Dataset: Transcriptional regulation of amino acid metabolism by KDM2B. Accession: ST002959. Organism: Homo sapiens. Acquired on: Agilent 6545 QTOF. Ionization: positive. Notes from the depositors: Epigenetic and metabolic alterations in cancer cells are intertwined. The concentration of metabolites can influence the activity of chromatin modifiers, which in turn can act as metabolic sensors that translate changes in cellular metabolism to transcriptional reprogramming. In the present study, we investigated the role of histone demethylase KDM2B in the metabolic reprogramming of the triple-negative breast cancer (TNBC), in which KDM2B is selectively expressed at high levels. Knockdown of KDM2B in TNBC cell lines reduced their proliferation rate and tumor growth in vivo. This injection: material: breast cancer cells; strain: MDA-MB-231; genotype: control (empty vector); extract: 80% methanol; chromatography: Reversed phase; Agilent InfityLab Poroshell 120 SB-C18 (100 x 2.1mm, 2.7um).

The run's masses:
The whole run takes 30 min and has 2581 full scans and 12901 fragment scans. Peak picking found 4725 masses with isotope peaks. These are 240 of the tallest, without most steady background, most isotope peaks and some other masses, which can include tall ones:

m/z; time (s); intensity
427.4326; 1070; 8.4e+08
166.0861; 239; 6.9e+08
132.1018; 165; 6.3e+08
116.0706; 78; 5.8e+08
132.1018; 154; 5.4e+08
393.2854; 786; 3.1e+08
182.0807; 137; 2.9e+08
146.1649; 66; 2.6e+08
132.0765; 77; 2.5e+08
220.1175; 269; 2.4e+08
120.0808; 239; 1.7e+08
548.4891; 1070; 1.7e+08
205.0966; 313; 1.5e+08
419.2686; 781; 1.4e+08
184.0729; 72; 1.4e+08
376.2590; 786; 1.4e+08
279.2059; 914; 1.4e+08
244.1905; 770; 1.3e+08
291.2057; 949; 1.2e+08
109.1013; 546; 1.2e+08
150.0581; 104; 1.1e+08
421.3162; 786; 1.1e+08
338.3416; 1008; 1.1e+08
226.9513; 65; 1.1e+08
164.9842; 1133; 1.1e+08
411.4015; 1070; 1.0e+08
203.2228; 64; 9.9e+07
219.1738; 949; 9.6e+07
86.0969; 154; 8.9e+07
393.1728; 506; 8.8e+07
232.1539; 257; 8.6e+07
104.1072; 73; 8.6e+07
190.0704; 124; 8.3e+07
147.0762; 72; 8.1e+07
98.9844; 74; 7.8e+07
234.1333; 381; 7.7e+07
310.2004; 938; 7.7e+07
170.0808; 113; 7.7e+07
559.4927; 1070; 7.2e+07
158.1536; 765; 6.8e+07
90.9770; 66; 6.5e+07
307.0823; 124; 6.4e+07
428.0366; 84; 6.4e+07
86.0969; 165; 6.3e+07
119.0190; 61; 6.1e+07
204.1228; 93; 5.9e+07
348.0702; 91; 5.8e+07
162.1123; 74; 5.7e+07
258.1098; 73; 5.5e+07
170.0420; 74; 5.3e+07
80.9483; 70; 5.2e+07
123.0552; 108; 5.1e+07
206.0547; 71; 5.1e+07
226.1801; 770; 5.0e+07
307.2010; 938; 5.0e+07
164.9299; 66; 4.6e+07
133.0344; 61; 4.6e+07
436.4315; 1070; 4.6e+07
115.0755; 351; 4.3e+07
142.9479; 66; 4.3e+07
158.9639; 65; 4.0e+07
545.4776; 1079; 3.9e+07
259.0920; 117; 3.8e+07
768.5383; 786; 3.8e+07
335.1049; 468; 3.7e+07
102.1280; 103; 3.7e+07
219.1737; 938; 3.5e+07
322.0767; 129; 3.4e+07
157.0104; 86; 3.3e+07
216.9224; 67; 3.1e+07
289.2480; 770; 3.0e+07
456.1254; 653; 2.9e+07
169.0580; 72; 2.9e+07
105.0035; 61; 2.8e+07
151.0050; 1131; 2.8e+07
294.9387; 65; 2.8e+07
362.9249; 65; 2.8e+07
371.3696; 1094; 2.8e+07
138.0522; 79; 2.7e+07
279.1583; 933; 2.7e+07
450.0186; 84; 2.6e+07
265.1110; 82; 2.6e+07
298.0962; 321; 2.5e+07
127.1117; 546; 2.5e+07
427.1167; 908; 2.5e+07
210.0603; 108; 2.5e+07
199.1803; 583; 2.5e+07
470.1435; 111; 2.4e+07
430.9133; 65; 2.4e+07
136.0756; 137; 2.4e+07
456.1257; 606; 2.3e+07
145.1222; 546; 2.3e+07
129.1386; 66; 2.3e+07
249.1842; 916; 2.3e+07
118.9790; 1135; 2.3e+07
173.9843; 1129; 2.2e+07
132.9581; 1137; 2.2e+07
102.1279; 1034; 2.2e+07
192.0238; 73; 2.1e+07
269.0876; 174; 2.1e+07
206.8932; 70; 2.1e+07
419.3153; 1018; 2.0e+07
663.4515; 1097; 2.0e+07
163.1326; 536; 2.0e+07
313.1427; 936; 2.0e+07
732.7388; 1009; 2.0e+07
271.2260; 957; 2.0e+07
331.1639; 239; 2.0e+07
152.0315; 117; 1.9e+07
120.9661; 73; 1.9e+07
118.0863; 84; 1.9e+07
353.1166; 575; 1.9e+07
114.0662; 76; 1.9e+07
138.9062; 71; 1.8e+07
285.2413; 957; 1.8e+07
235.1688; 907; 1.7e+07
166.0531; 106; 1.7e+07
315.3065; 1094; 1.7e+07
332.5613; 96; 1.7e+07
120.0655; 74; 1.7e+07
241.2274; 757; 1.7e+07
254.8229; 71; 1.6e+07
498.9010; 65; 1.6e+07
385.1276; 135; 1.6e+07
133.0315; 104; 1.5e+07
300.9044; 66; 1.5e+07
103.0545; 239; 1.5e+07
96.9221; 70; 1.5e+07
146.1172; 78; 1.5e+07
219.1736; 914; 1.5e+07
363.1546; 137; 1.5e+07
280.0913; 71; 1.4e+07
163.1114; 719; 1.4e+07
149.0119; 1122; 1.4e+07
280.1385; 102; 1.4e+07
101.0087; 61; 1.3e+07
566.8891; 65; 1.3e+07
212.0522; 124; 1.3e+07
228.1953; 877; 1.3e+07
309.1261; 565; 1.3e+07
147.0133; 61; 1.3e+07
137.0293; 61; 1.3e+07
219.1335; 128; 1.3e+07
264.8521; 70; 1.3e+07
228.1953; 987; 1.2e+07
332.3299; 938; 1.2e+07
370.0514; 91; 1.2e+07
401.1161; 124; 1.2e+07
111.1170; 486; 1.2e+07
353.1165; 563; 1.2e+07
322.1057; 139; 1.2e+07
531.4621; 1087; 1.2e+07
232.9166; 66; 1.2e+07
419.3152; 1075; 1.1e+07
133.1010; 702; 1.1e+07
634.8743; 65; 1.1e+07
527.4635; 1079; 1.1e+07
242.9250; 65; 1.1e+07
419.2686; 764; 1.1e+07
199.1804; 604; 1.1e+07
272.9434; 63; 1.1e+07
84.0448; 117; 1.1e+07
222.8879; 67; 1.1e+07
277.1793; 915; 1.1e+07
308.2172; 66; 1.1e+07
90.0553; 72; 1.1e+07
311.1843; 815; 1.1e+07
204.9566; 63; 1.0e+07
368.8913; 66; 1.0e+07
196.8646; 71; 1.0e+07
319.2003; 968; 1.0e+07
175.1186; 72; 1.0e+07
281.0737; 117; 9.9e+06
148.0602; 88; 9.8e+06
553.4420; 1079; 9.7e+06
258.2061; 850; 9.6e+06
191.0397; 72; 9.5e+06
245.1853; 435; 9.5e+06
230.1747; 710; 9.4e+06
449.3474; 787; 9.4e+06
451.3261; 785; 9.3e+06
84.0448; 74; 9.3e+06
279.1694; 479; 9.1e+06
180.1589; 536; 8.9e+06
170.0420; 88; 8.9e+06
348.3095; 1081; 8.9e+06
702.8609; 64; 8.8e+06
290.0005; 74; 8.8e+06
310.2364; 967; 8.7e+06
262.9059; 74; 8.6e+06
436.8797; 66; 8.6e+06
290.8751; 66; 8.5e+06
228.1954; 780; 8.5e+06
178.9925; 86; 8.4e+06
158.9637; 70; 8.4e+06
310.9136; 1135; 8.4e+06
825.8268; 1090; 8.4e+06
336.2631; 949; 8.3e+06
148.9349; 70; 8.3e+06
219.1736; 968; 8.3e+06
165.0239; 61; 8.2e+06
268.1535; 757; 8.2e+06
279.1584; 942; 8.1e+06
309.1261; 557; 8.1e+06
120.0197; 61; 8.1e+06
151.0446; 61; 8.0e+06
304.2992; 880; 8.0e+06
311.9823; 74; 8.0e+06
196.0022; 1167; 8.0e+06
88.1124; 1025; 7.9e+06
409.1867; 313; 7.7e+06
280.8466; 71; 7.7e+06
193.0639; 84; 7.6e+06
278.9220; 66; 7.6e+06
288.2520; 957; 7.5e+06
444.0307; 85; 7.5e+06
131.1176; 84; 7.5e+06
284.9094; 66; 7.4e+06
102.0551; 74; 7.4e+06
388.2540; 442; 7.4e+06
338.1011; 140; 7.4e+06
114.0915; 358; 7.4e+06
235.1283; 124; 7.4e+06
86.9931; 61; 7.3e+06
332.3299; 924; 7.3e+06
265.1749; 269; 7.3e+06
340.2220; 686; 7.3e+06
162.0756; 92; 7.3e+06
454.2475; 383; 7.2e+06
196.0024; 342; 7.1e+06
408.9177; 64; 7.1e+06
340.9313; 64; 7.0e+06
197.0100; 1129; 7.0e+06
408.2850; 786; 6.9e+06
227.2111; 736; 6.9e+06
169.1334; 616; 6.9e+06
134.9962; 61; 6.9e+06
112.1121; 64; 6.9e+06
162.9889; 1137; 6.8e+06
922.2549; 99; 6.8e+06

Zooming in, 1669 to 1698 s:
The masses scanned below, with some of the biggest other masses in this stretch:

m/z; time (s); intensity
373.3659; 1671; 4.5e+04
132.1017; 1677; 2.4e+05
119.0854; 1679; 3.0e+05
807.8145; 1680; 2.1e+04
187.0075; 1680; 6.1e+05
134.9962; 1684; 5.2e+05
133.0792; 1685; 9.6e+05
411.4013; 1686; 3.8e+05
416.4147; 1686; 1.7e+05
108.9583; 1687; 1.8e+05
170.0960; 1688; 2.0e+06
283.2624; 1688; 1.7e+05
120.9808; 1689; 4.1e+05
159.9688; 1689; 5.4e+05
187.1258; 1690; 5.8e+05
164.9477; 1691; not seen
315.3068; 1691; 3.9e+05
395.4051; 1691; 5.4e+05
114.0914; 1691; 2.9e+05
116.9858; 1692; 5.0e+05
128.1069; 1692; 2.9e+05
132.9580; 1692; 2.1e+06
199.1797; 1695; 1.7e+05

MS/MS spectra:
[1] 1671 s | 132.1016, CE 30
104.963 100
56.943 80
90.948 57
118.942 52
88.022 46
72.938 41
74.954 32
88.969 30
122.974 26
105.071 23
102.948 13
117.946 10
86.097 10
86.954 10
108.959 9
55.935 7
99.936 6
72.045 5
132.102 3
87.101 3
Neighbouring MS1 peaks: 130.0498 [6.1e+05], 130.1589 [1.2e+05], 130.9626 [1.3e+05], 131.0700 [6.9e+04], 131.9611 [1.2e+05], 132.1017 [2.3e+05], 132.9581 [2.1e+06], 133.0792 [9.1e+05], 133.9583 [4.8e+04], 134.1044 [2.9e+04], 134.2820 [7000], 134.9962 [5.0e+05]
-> Ion formula C6H14NO2+; adduct and structure open. Some main peaks are unassigned, so the spectrum may be mixed.

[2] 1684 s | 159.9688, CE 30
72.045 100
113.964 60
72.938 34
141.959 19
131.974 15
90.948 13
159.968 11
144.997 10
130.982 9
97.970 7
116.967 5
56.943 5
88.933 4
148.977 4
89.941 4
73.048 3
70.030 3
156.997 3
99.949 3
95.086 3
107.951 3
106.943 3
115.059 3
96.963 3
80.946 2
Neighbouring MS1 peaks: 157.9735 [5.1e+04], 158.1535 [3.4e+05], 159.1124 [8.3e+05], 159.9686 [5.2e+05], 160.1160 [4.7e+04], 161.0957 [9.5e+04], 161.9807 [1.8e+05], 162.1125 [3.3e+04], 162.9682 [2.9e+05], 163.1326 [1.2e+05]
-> Likely inorganic or metal-containing ion. A better scan would help confirm this. Estimated probability 0.78.

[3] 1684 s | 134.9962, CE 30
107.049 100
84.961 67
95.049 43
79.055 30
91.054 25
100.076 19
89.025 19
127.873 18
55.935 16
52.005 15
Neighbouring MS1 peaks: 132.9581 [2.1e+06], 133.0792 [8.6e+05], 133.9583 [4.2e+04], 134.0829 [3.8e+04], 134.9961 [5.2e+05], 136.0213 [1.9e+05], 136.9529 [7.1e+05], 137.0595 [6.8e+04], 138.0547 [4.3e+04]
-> No confident formula. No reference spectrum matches.

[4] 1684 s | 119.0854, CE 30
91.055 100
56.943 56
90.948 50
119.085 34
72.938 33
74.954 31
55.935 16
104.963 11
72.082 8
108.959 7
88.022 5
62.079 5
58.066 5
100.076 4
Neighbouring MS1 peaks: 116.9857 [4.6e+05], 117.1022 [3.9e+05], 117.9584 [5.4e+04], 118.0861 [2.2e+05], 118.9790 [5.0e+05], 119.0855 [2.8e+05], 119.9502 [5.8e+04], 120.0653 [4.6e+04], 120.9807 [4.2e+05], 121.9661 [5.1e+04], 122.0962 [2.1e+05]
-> Ion formula C9H11+; adduct and structure open. Possibly formed in the source. The spectrum may be mixed.

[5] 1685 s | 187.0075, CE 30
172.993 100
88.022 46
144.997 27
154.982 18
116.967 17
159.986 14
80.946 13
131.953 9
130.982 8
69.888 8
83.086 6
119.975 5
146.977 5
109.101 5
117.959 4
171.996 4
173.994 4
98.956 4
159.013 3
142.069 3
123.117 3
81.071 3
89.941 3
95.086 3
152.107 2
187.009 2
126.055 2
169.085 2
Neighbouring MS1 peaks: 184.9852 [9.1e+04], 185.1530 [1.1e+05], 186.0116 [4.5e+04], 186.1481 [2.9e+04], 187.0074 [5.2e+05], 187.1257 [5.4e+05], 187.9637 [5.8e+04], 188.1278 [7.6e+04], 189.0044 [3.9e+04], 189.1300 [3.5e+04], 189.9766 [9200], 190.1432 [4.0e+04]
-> No confident formula. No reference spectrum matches. The spectrum may be mixed.

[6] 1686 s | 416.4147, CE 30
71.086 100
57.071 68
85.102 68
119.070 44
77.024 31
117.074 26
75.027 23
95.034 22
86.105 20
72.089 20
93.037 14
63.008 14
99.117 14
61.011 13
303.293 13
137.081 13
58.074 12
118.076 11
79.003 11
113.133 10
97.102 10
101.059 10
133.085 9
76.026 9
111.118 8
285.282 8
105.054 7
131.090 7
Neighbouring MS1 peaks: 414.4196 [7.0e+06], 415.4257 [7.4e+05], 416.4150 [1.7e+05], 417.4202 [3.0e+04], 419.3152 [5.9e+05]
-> Low-mass fragments fit 119.070 C5H11O3+, 113.133 C8H17+, 111.118 C8H15+, 99.117 C7H15+, 97.102 C7H13+, 85.102 C6H13+, 77.024 C2H5O3+, 71.086 C5H11+. No confident formula. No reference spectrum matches.

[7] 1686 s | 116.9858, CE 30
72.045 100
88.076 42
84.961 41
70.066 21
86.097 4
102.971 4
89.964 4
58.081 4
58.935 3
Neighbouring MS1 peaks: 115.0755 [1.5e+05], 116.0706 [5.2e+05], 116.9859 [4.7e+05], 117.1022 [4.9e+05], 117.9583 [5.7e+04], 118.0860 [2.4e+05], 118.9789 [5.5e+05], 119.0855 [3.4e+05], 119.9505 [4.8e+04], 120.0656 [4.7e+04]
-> Losses from the precursor: CH4O to 84.961. No confident formula. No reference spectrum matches. The spectrum may be mixed.

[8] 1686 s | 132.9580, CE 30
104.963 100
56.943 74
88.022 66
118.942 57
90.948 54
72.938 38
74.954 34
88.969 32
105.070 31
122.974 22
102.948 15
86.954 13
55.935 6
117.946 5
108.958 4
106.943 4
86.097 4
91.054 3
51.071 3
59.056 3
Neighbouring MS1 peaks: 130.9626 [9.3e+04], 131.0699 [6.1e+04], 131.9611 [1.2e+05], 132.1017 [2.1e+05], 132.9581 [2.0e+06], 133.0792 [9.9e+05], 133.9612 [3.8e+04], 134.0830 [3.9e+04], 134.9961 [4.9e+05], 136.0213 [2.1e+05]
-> Likely inorganic or metal-containing ion. Estimated probability 0.80.

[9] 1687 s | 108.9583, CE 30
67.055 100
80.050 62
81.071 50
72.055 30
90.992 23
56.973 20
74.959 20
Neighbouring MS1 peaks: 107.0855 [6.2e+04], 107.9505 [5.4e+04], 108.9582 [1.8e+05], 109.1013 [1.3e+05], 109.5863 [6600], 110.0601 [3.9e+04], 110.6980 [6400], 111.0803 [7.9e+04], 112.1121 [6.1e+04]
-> No confident formula. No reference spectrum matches.

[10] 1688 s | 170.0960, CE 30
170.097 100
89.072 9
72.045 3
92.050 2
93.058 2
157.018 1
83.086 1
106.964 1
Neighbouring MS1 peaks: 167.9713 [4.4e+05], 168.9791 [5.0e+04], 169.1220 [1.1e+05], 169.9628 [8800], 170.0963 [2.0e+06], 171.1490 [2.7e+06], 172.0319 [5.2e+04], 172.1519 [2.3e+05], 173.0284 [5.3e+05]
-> Ion formula C12H12N+; adduct and structure open.

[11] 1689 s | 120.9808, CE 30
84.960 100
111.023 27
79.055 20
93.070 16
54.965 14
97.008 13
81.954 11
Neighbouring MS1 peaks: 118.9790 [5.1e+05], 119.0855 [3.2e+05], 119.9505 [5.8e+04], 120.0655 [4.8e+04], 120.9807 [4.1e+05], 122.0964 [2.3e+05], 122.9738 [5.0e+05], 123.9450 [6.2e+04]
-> Likely calcium adduct ion: CaC2H4NONa+. Estimated probability 0.73.

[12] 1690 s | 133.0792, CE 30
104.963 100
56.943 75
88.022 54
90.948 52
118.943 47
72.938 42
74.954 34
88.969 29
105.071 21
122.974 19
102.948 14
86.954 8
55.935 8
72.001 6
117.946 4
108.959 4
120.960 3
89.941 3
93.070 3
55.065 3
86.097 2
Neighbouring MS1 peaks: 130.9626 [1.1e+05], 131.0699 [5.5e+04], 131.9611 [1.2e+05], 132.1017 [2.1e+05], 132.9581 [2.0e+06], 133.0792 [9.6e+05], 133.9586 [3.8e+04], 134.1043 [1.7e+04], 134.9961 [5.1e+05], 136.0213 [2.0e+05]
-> Likely inorganic or metal-containing ion. Estimated probability 0.80. The spectrum may be mixed.

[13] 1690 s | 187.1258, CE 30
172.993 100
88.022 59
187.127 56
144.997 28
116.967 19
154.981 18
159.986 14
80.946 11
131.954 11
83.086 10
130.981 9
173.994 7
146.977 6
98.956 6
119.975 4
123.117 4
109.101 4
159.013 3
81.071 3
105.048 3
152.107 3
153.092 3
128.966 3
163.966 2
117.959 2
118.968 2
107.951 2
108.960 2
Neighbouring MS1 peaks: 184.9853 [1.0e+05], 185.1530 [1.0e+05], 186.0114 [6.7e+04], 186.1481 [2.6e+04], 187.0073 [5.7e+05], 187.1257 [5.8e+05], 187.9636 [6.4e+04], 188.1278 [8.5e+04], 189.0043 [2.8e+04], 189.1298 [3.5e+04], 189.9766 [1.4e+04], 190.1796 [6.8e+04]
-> Ion C9H19N2S+, likely [M+H]+ of C9H18N2S; structure open. Some main peaks are unassigned, so the spectrum may be mixed.

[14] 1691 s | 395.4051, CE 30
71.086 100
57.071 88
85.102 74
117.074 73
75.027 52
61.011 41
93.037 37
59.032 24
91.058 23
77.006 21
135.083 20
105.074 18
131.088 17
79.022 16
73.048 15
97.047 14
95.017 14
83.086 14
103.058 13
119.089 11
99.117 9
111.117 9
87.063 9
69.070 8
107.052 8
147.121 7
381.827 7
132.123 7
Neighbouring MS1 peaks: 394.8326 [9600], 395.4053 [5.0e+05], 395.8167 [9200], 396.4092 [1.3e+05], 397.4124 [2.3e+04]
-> Low-mass fragments fit 99.117 C7H15+, 85.102 C6H13+, 83.086 C6H11+, 71.086 C5H11+, 69.070 C5H9+. No confident formula. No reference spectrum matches.

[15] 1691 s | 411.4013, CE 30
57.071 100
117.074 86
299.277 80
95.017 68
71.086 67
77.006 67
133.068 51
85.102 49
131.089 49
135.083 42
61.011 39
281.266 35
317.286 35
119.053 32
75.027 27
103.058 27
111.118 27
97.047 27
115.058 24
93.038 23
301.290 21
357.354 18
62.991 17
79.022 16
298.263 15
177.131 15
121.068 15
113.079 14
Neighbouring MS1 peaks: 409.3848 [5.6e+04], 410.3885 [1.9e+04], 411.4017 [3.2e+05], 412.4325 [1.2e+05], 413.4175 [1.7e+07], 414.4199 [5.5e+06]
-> Low-mass fragments fit 111.118 C8H15+, 85.102 C6H13+, 71.086 C5H11+. No confident formula. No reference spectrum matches.

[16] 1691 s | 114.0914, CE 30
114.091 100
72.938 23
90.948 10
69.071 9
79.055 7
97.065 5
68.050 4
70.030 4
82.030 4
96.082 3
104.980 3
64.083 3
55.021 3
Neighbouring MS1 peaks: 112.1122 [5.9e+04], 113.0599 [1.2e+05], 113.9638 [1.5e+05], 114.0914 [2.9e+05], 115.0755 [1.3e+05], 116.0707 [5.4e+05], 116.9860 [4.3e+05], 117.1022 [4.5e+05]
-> Ion formula C6H12NO+; adduct and structure open.

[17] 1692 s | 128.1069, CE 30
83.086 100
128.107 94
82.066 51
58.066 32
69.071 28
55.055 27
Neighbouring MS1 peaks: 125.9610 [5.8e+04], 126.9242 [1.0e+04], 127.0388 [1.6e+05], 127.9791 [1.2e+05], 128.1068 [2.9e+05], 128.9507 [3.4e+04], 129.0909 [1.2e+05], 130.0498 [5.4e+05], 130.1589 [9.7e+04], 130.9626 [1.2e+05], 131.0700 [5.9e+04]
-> Ion C7H14NO+, likely [M+H]+ of C7H13NO; structure open. Estimated probability 0.84.
Ranked candidates for C7H13NO [M+H]+:
N-Cyclohexylformamide, O=CNC1CCCCC1, p=0.30
Cyclohexanecarboxamide, NC(=O)C1CCCCC1, p=0.06
4-ethyl-3-methylpyrrolidin-2-one, CCC1CNC(=O)C1C, p=0.03
other, p=0.61
Assigned peaks:
128.107 C7H14NO+ precursor
83.086 C6H11+ loss of CH3NO
82.066 C5H8N+ loss of C2H6O
69.071 C5H9+ loss of C2H5NO
58.066 C3H8N+ loss of C4H6O
55.055 C4H7+ loss of C3H7NO

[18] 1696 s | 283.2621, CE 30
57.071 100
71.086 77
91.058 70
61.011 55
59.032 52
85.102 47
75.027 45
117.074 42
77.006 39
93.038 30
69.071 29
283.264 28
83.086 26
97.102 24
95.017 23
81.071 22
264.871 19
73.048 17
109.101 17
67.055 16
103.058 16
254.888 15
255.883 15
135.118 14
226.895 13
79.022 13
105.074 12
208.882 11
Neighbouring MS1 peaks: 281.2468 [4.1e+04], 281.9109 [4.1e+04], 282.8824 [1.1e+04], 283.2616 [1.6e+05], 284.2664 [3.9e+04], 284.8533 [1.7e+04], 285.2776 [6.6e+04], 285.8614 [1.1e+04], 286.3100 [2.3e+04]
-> Ion formula C18H35O2+; adduct and structure open. Some main peaks are unassigned, so the spectrum may be mixed.

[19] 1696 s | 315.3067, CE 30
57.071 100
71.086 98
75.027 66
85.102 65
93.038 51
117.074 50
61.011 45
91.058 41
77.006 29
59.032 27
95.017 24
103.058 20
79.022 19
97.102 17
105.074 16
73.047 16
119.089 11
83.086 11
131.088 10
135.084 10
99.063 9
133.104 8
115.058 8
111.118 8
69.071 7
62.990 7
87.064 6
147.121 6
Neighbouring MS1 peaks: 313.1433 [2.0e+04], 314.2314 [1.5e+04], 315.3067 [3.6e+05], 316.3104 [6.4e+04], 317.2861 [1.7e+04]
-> Low-mass fragments fit 111.118 C8H15+, 97.102 C7H13+, 85.102 C6H13+, 83.086 C6H11+, 71.086 C5H11+, 69.071 C5H9+. No confident formula. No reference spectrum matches.

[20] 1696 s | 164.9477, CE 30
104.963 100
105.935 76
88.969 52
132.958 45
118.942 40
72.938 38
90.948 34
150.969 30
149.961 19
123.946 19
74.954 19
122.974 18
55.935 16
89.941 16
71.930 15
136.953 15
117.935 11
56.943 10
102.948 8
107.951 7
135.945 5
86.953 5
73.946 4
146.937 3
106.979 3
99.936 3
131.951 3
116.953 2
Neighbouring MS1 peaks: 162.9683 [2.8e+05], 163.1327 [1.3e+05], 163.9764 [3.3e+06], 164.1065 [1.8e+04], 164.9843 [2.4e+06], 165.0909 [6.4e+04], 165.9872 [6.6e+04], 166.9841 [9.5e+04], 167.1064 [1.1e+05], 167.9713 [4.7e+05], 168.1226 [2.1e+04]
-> Likely iron adduct ion: FeC2H5O5+. Estimated probability 0.97.

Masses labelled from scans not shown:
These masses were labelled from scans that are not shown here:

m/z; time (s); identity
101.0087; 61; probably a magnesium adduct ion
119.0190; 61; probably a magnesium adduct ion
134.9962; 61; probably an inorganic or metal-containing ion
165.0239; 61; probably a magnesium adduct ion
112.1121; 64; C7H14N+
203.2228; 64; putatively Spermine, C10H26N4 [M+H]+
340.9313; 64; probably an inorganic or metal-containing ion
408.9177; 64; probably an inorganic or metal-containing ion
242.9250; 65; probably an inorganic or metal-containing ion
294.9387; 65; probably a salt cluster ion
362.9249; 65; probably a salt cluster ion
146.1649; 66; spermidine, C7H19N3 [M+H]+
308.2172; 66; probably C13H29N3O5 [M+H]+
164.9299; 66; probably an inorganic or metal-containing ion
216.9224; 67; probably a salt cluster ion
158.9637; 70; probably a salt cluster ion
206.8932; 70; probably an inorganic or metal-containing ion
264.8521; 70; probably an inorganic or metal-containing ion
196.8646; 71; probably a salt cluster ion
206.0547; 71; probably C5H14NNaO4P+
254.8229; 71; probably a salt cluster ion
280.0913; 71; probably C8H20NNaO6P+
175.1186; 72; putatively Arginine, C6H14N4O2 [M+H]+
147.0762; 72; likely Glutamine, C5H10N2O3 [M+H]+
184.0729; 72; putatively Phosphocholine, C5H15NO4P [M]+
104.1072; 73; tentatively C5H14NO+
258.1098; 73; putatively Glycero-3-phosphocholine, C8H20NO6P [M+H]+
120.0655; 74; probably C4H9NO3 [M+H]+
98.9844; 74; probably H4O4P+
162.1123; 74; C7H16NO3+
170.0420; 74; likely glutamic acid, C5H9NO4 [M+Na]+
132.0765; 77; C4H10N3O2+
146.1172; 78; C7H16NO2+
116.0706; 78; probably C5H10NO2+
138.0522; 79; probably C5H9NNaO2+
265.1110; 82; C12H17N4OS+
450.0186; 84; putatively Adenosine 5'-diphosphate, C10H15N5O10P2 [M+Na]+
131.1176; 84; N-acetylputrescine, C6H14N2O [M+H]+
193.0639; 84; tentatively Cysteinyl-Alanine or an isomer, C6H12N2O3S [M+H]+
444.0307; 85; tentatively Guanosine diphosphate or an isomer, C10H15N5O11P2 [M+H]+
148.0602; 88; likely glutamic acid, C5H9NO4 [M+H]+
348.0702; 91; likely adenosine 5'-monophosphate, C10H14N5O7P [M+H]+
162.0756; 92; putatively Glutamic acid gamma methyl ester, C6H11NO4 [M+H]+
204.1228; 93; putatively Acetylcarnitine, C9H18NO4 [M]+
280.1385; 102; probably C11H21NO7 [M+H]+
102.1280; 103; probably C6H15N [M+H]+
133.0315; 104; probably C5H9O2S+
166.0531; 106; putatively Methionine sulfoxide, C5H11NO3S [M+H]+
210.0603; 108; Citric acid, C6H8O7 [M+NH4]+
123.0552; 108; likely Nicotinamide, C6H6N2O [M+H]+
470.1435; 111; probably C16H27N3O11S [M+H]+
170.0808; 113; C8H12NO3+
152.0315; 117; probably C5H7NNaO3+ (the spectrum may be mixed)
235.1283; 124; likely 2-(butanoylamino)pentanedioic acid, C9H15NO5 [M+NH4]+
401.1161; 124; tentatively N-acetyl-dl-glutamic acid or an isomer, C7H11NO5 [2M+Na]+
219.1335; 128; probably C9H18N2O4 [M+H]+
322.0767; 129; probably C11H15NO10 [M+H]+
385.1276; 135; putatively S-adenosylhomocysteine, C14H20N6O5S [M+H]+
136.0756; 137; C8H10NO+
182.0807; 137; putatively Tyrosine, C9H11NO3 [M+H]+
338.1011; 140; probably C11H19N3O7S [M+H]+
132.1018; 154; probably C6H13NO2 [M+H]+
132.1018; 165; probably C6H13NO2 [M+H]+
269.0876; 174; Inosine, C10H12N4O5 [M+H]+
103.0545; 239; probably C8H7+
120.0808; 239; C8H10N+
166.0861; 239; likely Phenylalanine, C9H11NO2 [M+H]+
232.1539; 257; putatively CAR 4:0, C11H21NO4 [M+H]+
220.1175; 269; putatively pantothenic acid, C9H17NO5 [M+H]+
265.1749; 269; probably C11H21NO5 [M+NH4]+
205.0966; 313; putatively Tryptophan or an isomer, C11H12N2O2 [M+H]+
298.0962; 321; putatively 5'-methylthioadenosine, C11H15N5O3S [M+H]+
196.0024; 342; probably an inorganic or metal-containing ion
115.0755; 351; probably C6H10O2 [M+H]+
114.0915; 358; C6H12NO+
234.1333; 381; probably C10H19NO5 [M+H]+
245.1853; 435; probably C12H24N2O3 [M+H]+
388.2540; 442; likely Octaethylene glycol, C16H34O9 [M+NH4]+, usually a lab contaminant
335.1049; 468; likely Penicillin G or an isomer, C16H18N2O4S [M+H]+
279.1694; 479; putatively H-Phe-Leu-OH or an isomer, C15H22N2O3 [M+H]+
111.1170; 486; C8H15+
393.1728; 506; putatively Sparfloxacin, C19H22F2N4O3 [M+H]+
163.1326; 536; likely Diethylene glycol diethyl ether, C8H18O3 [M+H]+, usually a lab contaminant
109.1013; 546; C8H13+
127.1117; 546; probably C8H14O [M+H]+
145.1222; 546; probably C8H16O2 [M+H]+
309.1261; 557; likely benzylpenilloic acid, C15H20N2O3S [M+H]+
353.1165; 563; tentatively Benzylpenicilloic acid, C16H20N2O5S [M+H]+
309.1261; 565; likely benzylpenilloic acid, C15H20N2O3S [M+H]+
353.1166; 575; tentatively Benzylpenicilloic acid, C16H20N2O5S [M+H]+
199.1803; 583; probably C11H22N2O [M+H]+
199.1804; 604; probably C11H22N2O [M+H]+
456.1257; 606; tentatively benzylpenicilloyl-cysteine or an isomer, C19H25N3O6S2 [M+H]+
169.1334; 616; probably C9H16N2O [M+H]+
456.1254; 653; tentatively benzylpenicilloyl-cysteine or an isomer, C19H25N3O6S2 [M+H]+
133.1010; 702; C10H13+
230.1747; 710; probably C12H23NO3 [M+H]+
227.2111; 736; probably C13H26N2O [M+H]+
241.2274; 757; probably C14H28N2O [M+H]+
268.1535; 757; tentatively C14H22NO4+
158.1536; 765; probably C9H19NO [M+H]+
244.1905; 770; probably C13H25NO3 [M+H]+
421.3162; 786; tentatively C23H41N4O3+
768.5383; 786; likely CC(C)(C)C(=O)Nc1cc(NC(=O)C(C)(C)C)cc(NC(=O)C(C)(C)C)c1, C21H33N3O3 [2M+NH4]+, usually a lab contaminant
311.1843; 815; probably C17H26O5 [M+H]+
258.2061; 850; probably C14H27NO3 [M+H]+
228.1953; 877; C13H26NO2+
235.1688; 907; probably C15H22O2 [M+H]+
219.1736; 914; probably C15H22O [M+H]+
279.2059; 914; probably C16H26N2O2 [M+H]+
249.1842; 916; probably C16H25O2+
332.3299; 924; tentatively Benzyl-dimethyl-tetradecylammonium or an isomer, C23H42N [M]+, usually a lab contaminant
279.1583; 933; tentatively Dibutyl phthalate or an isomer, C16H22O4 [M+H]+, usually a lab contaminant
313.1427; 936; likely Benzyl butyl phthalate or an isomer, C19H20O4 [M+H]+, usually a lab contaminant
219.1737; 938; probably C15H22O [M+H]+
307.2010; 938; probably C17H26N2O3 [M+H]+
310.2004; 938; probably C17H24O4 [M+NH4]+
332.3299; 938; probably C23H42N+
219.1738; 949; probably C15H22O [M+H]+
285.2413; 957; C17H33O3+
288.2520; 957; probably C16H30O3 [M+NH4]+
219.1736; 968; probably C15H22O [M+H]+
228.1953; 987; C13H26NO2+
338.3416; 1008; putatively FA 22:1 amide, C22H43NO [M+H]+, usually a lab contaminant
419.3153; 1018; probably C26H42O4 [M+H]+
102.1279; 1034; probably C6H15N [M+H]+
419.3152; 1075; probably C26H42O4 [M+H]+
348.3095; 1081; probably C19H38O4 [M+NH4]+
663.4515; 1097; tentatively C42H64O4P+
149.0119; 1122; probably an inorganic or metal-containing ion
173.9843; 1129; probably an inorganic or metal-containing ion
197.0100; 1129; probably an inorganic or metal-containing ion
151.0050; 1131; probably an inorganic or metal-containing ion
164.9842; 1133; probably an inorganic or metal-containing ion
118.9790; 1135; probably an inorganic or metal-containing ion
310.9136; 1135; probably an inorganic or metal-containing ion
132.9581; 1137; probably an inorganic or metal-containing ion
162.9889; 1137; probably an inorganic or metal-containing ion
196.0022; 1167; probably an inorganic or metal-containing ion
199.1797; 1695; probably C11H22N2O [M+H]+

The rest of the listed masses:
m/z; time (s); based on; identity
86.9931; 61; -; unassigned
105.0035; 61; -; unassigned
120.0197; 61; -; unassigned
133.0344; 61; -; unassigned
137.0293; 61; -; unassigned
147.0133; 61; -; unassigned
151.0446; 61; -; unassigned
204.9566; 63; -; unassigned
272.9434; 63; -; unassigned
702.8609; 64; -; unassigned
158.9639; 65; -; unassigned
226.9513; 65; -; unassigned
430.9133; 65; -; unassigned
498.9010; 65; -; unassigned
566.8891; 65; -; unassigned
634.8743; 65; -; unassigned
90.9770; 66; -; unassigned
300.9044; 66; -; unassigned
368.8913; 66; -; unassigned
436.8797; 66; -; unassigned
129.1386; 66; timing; probably [M+H-NH3]+ of the molecule that gives 146.1649 (spermidine)
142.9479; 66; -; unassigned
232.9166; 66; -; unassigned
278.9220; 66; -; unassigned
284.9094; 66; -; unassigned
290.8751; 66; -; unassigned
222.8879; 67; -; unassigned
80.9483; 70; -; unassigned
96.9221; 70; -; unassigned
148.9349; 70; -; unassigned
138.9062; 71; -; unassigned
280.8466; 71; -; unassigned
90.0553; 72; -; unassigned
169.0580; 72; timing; probably [M+Na]+ of the molecule that gives 147.0762 (likely Glutamine)
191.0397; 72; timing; probably [M+2Na-H]+ of the molecule that gives 147.0762 (likely Glutamine)
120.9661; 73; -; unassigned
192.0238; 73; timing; probably [M+2Na-H]+ of the molecule that gives 170.0420 (likely glutamic acid)
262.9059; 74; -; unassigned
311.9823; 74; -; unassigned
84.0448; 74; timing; probably [M+H-2H2O]+ of the molecule that gives 120.0655 (C4H9NO3)
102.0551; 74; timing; probably [M+H-H2O]+ of the molecule that gives 120.0655 (C4H9NO3)
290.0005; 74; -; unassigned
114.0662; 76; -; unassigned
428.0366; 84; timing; probably [M+H]+ of the molecule that gives 450.0186 (putatively Adenosine 5'-diphosphate)
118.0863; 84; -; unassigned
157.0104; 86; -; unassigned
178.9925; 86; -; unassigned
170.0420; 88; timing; probably [M+Na]+ of the molecule that gives 148.0602 (likely glutamic acid)
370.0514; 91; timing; probably [M+Na]+ of the molecule that gives 348.0702 (likely adenosine 5'-monophosphate)
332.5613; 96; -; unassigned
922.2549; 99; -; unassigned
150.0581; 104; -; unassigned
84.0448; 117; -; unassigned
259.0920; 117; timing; probably [2M+H]+ of the molecule that gives 152.0315 (C5H7NO3)
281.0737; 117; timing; probably [2M+Na]+ of the molecule that gives 152.0315 (C5H7NO3)
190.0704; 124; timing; probably [M+H]+ of the molecule that gives 401.1161 (tentatively N-acetyl-dl-glutamic acid or an isomer)
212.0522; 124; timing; probably [M+Na]+ of the molecule that gives 401.1161 (tentatively N-acetyl-dl-glutamic acid or an isomer)
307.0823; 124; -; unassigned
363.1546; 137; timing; probably [2M+H]+ of the molecule that gives 182.0807 (putatively Tyrosine)
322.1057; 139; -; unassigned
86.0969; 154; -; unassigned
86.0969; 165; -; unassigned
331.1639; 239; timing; probably [2M+H]+ of the molecule that gives 166.0861 (likely Phenylalanine)
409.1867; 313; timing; probably [2M+H]+ of the molecule that gives 205.0966 (putatively Tryptophan or an isomer)
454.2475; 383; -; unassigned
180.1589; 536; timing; probably [M+NH4]+ of the molecule that gives 163.1326 (likely Diethylene glycol diethyl ether), usually a lab contaminant
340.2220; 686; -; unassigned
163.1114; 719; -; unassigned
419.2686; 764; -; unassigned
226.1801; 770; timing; probably [M+H-H2O]+ of the molecule that gives 244.1905 (C13H25NO3)
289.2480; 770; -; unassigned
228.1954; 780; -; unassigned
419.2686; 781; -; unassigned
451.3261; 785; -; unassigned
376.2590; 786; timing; probably [M+H]+ of the molecule that gives 768.5383 (C21H33N3O3), usually a lab contaminant
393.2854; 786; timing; probably [M+NH4]+ of the molecule that gives 768.5383 (C21H33N3O3), usually a lab contaminant
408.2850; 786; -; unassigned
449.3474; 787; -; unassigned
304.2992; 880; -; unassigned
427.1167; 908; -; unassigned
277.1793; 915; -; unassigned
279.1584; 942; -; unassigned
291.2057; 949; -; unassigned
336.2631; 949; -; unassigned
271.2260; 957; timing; probably [M+H]+ of the molecule that gives 288.2520 (C16H30O3)
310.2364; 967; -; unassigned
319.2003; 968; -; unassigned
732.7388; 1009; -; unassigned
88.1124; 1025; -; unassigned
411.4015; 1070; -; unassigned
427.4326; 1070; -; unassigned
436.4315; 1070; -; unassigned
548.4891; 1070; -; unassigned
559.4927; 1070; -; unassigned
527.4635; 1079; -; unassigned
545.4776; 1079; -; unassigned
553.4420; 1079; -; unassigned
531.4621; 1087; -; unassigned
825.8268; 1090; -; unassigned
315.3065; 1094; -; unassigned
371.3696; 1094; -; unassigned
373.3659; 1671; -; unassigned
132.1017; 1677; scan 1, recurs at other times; probably C6H14NO2+ (the spectrum may be mixed) (perhaps background, or a peak's tail)
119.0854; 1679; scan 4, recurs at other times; probably C9H11+ (the spectrum may be mixed) (perhaps background, or a peak's tail)
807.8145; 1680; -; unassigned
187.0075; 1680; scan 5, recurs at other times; unassigned (perhaps background, or a peak's tail)
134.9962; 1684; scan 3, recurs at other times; unassigned (perhaps background, or a peak's tail)
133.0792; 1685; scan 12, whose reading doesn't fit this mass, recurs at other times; unassigned (perhaps background, or a peak's tail)
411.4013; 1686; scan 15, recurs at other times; unassigned (perhaps background, or a peak's tail)
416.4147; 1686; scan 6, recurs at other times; unassigned (perhaps background, or a peak's tail)
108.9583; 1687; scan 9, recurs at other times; unassigned (perhaps background, or a peak's tail)
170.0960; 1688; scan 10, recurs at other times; probably C12H12N+ (perhaps background, or a peak's tail)
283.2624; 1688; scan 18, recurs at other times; probably C18H35O2+ (the spectrum may be mixed) (perhaps background, or a peak's tail)
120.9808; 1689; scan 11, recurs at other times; probably a calcium adduct ion (perhaps background, or a peak's tail)
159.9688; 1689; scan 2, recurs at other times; probably an inorganic or metal-containing ion (perhaps background, or a peak's tail)
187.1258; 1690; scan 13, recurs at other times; probably C9H18N2S [M+H]+ (the spectrum may be mixed) (perhaps background, or a peak's tail)
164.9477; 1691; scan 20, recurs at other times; probably an iron adduct ion (not in the survey scan, so doubtful) (perhaps background, or a peak's tail)
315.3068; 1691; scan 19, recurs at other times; unassigned (perhaps background, or a peak's tail)
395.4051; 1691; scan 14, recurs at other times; unassigned (perhaps background, or a peak's tail)
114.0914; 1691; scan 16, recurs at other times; probably C6H12NO+ (perhaps background, or a peak's tail)
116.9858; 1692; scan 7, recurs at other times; unassigned (perhaps background, or a peak's tail)
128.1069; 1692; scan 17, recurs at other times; probably C7H13NO [M+H]+ (perhaps background, or a peak's tail)
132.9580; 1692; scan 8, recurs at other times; probably an inorganic or metal-containing ion (perhaps background, or a peak's tail)

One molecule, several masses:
- At 66 s, 2 masses probably come from one molecule, spermidine (C7H19N3): 146.1649 [M+H]+ and 129.1386 [M+H-NH3]+.
- At 72 s, 3 masses probably come from one molecule, likely Glutamine (C5H10N2O3): 147.0762 [M+H]+, 169.0580 [M+Na]+ and 191.0397 [M+2Na-H]+.
- At 74 s, 3 masses probably come from one molecule, C4H9NO3: 120.0655 [M+H]+, 102.0551 [M+H-H2O]+ and 84.0448 [M+H-2H2O]+.
- At 74 s, 2 masses probably come from one molecule, likely glutamic acid (C5H9NO4): 170.0420 [M+Na]+ and 192.0238 [M+2Na-H]+.
- At 84 s, 2 masses probably come from one molecule, putatively Adenosine 5'-diphosphate (C10H15N5O10P2): 450.0186 [M+Na]+ and 428.0366 [M+H]+.
- At 88 s, 2 masses probably come from one molecule, likely glutamic acid (C5H9NO4): 148.0602 [M+H]+ and 170.0420 [M+Na]+.
- At 91 s, 2 masses probably come from one molecule, likely adenosine 5'-monophosphate (C10H14N5O7P): 348.0702 [M+H]+ and 370.0514 [M+Na]+.
- At 117 s, 3 masses probably come from one molecule, C5H7NO3: 152.0315 [M+Na]+, 259.0920 [2M+H]+ and 281.0737 [2M+Na]+.
- At 124 s, 3 masses probably come from one molecule, tentatively N-acetyl-dl-glutamic acid or an isomer (C7H11NO5): 401.1161 [2M+Na]+, 190.0704 [M+H]+ and 212.0522 [M+Na]+.
- At 137 s, 2 masses probably come from one molecule, putatively Tyrosine (C9H11NO3): 182.0807 [M+H]+ and 363.1546 [2M+H]+.
- At 239 s, 2 masses probably come from one molecule, likely Phenylalanine (C9H11NO2): 166.0861 [M+H]+ and 331.1639 [2M+H]+.
- At 313 s, 2 masses probably come from one molecule, putatively Tryptophan or an isomer (C11H12N2O2): 205.0966 [M+H]+ and 409.1867 [2M+H]+.
- At 536 s, 2 masses probably come from one molecule, likely Diethylene glycol diethyl ether (C8H18O3), usually a lab contaminant: 163.1326 [M+H]+ and 180.1589 [M+NH4]+.
- At 770 s, 2 masses probably come from one molecule, C13H25NO3: 244.1905 [M+H]+ and 226.1801 [M+H-H2O]+.
- At 786 s, 3 masses probably come from one molecule, likely CC(C)(C)C(=O)Nc1cc(NC(=O)C(C)(C)C)cc(NC(=O)C(C)(C)C)c1 (C21H33N3O3), usually a lab contaminant: 768.5383 [2M+NH4]+, 376.2590 [M+H]+ and 393.2854 [M+NH4]+.
- At 957 s, 2 masses probably come from one molecule, C16H30O3: 288.2520 [M+NH4]+ and 271.2260 [M+H]+.